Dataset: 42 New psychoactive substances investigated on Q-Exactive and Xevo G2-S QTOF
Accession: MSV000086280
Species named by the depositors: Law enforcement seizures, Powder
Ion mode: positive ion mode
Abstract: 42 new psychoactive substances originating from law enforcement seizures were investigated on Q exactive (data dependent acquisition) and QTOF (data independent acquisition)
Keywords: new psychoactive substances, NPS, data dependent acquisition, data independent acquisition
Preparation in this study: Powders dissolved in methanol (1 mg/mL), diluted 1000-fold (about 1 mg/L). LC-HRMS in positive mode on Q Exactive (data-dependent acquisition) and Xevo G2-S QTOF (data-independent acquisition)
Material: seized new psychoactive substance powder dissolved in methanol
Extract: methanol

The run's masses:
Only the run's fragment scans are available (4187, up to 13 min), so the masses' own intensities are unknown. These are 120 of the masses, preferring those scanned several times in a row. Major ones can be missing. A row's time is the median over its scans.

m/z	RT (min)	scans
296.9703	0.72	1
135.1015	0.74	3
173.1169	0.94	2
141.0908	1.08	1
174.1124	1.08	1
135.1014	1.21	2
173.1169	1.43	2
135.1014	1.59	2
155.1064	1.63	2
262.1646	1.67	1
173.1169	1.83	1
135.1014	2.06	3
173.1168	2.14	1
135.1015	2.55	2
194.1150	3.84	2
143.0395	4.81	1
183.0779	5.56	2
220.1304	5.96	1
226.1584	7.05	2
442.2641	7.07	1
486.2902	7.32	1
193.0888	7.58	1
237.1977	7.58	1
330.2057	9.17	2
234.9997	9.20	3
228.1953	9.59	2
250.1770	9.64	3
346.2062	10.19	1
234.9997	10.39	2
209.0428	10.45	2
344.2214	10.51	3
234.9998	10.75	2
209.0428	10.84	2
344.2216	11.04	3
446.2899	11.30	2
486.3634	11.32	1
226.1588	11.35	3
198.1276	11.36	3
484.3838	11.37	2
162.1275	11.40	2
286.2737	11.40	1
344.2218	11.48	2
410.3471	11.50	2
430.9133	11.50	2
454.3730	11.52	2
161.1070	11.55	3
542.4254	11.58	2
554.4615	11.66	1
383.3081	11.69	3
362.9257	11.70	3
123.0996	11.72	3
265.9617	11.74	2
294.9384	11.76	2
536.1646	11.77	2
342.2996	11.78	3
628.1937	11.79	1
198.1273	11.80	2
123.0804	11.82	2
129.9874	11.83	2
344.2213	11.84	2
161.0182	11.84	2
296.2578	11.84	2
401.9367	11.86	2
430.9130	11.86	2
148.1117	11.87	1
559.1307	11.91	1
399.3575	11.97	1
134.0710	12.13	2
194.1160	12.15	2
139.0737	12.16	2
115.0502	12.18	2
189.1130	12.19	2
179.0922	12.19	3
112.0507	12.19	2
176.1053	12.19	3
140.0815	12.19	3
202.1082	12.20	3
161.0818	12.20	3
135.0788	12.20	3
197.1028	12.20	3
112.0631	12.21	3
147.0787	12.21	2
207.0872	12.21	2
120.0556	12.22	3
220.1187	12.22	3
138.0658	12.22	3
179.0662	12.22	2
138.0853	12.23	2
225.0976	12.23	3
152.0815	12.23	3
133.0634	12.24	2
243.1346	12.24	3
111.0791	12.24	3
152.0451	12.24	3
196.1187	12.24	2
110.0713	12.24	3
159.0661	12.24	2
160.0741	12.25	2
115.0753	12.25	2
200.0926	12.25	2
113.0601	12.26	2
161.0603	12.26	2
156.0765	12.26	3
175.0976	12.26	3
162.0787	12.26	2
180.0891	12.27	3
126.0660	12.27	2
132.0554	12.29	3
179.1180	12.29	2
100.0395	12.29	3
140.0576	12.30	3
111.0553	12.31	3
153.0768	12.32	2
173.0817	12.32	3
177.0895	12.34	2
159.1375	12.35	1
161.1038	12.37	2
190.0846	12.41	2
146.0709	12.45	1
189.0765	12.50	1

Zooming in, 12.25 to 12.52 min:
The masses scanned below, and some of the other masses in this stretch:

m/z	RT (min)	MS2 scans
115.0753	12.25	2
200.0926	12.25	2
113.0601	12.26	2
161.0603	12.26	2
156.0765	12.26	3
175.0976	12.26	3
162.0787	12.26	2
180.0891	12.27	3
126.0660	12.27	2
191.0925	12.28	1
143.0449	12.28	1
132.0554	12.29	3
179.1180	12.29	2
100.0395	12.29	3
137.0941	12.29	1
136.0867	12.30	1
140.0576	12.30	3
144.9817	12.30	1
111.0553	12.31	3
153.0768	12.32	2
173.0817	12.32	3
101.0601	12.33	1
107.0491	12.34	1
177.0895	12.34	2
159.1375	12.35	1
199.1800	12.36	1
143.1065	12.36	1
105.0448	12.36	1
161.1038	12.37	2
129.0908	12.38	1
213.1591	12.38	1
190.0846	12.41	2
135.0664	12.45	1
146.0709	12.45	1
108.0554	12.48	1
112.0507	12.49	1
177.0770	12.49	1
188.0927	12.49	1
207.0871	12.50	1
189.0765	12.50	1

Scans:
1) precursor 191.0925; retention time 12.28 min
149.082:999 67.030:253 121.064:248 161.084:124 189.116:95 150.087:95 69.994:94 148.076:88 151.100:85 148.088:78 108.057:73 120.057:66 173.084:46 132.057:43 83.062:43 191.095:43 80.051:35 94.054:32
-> Ion formula probably C9H11N4O+. This spectrum alone may not be enough to confirm it. (p = 0.70).
Peak formulas, by exact mass: 121.064 = C6H7N3+•; 149.082 = C7H9N4+ (C2H2O lost); 191.095 = C9H11N4O+ precursor

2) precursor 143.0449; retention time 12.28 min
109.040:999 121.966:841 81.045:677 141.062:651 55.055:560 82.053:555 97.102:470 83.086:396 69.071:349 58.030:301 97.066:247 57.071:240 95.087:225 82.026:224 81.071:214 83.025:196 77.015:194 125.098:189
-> Likely formula C5H6N2O3 ([M+H]+, ion C5H7N2O3+). Some main peaks are unassigned, so the spectrum may be mixed.

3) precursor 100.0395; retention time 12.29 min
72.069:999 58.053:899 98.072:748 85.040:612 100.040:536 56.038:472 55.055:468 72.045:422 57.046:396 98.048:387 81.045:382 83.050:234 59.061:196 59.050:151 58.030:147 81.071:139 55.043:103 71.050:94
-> Ion formula probably C4H6NO2+. This spectrum alone may not be enough to confirm it. Some main peaks are unassigned, so the spectrum may be mixed.

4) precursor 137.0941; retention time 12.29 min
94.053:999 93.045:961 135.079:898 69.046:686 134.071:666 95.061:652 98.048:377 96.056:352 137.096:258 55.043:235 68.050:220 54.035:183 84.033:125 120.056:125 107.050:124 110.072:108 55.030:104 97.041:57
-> Low-mass fragments fit 95.061 C5H7N2+, 93.045 C5H5N2+, 69.046 C3H5N2+, 68.050 C4H6N+.

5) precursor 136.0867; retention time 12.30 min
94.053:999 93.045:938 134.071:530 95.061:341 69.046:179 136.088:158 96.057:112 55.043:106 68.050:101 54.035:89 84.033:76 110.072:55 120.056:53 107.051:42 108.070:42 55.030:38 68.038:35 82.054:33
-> Ion formula probably C7H10N3+. This ion alone may not settle the call. (p = 0.70).
Peak formulas, by exact mass: 68.050 = C4H6N+ (C3H4N2 lost); 69.046 = C3H5N2+ (C4H5N lost); 93.045 = C5H5N2+ (C2H5N lost); 94.053 = C5H6N2+•; 95.061 = C5H7N2+ (C2H3N lost); 110.072 = C5H8N3+ (C2H2 lost); 120.056 = C6H6N3+ (CH4 lost); 136.088 = C7H10N3+ precursor

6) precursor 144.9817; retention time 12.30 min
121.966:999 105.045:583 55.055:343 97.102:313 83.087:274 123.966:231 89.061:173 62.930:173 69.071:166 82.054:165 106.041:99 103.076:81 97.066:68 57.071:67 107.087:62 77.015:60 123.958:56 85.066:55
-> No confident match or formula.

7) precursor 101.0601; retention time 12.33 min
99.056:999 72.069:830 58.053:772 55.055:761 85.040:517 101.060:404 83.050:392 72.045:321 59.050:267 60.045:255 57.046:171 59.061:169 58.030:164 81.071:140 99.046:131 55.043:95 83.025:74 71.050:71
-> Likely formula C5H8O2 ([M+H]+, ion C5H9O2+). Some main peaks are unassigned, so the spectrum may be mixed.

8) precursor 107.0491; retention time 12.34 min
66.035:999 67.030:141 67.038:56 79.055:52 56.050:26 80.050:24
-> Ion formula probably C7H7O+. Some main peaks are unassigned, so the spectrum may be mixed.

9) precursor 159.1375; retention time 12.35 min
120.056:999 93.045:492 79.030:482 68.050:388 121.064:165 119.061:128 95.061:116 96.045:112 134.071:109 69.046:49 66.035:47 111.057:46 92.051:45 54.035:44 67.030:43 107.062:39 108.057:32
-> No confident match or formula.

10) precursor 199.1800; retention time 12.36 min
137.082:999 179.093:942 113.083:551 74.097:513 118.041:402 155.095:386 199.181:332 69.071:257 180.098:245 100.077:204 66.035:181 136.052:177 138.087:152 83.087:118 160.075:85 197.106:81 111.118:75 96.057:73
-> Ion formula probably C11H23N2O+. This spectrum alone may not be enough to confirm it. Some main peaks are unassigned, so the spectrum may be mixed.

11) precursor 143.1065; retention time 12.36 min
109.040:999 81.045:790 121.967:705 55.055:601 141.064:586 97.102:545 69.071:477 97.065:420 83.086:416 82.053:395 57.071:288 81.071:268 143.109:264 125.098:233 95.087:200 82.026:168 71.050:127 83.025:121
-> Likely formula C8H14O2 ([M+H]+, ion C8H15O2+). Some main peaks are unassigned, so the spectrum may be mixed.

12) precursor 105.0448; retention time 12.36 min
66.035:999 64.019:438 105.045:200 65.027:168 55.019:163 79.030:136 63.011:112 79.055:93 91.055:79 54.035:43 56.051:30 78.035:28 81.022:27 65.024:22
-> Ion formula probably C6H5N2+. (p = 0.75).
Peak formulas, by exact mass: 63.011 = C4HN+•; 64.019 = C4H2N+ (C2H3N lost); 65.027 = C4H3N+•; 66.035 = C4H4N+ (C2HN lost); 79.030 = C4H3N2+ (C2H2 lost); 105.045 = C6H5N2+ precursor

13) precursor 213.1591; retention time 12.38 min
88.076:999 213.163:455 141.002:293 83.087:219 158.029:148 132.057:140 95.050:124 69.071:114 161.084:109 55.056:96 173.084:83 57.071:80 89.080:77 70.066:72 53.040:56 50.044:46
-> Ion formula probably C11H21N2O2+. This spectrum alone may not be enough to confirm it. (p = 0.82).
Peak formulas, by exact mass: 70.066 = C4H8N+; 83.087 = C6H11+; 88.076 = C4H10NO+; 95.050 = C6H7O+; 213.163 = C11H21N2O2+ precursor
Possible structures for C11H20N2O2 [M+H]+ (probability): N-cyclohexylmorpholine-4-carboxamide, O=C(NC1CCCCC1)N1CCOCC1, p=24%; other, p=76%

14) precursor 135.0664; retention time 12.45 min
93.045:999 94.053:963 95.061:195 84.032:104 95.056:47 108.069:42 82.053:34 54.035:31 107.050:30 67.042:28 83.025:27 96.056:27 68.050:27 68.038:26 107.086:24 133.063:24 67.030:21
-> Likely formula C6H6N4 ([M+H]+, ion C6H7N4+). (p = 0.86).
Peak formulas, by exact mass: 93.045 = C5H5N2+ (CH2N2 lost); 94.053 = C5H6N2+•; 95.061 = C5H7N2+ (CN2 lost)

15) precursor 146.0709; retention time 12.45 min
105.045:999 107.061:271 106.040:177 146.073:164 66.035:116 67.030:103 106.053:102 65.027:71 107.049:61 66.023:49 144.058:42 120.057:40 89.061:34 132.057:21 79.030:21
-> Ion formula C8H8N3+; adduct and structure open. (p = 0.95).
Peak formulas, by exact mass: 105.045 = C6H5N2+ (C2H3N lost); 106.040 = C5H4N3+ (C3H4 lost); 106.053 = C6H6N2+•; 107.061 = C6H7N2+ (C2HN lost); 146.073 = C8H8N3+ precursor

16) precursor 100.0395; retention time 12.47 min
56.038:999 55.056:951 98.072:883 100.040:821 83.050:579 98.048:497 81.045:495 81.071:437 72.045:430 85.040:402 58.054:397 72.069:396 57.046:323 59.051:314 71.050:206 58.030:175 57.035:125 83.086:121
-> Ion formula probably C4H6NO2+. This spectrum alone may not be enough to confirm it. Some main peaks are unassigned, so the spectrum may be mixed.

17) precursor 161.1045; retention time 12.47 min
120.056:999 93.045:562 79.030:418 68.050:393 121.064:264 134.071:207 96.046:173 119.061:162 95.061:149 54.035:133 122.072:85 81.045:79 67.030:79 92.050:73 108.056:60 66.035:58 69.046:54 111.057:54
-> Low-mass fragments fit 95.061 C5H7N2+, 81.045 C4H5N2+, 68.050 C4H6N+, 54.035 C3H4N+.

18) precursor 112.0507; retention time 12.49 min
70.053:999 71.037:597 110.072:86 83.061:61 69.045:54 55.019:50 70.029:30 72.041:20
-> Ion formula probably C4H6N3O+. This spectrum alone may not be enough to confirm it. (p = 0.81).
Peak formulas, by exact mass: 55.019 = C3H3O+ (CH3N3 lost); 69.045 = C3H5N2+ (HNCO lost)

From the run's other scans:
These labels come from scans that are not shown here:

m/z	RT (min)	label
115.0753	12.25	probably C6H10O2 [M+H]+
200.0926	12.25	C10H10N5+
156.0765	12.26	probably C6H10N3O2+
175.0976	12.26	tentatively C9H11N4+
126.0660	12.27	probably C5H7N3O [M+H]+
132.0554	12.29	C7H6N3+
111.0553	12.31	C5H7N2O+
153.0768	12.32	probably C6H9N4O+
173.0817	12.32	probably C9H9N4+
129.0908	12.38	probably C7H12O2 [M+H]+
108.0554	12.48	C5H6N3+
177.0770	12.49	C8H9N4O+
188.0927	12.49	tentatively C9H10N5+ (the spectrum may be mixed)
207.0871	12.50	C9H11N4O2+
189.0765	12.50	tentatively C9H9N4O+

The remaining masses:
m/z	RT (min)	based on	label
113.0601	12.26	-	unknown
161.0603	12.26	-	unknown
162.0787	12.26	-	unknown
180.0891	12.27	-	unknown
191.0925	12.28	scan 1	tentatively C9H11N4O+
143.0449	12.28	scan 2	probably C5H6N2O3 [M+H]+ (the spectrum may be mixed)
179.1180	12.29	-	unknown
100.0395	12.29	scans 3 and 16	tentatively C4H6NO2+ (the spectrum may be mixed)
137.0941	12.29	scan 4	unknown
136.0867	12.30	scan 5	tentatively C7H10N3+
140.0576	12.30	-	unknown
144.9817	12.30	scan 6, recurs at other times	unknown (perhaps background, or a peak's tail)
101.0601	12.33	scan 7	probably C5H8O2 [M+H]+ (the spectrum may be mixed)
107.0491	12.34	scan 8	tentatively C7H7O+ (the spectrum may be mixed)
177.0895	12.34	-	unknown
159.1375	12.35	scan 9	unknown
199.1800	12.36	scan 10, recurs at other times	tentatively C11H23N2O+ (the spectrum may be mixed) (perhaps background, or a peak's tail)
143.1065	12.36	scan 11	probably C8H14O2 [M+H]+ (the spectrum may be mixed)
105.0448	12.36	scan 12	tentatively C6H5N2+
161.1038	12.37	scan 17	unknown
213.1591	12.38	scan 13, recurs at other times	tentatively C11H21N2O2+ (perhaps background, or a peak's tail)
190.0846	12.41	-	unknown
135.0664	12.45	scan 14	probably C6H6N4 [M+H]+
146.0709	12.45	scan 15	C8H8N3+
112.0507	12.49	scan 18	tentatively C4H6N3O+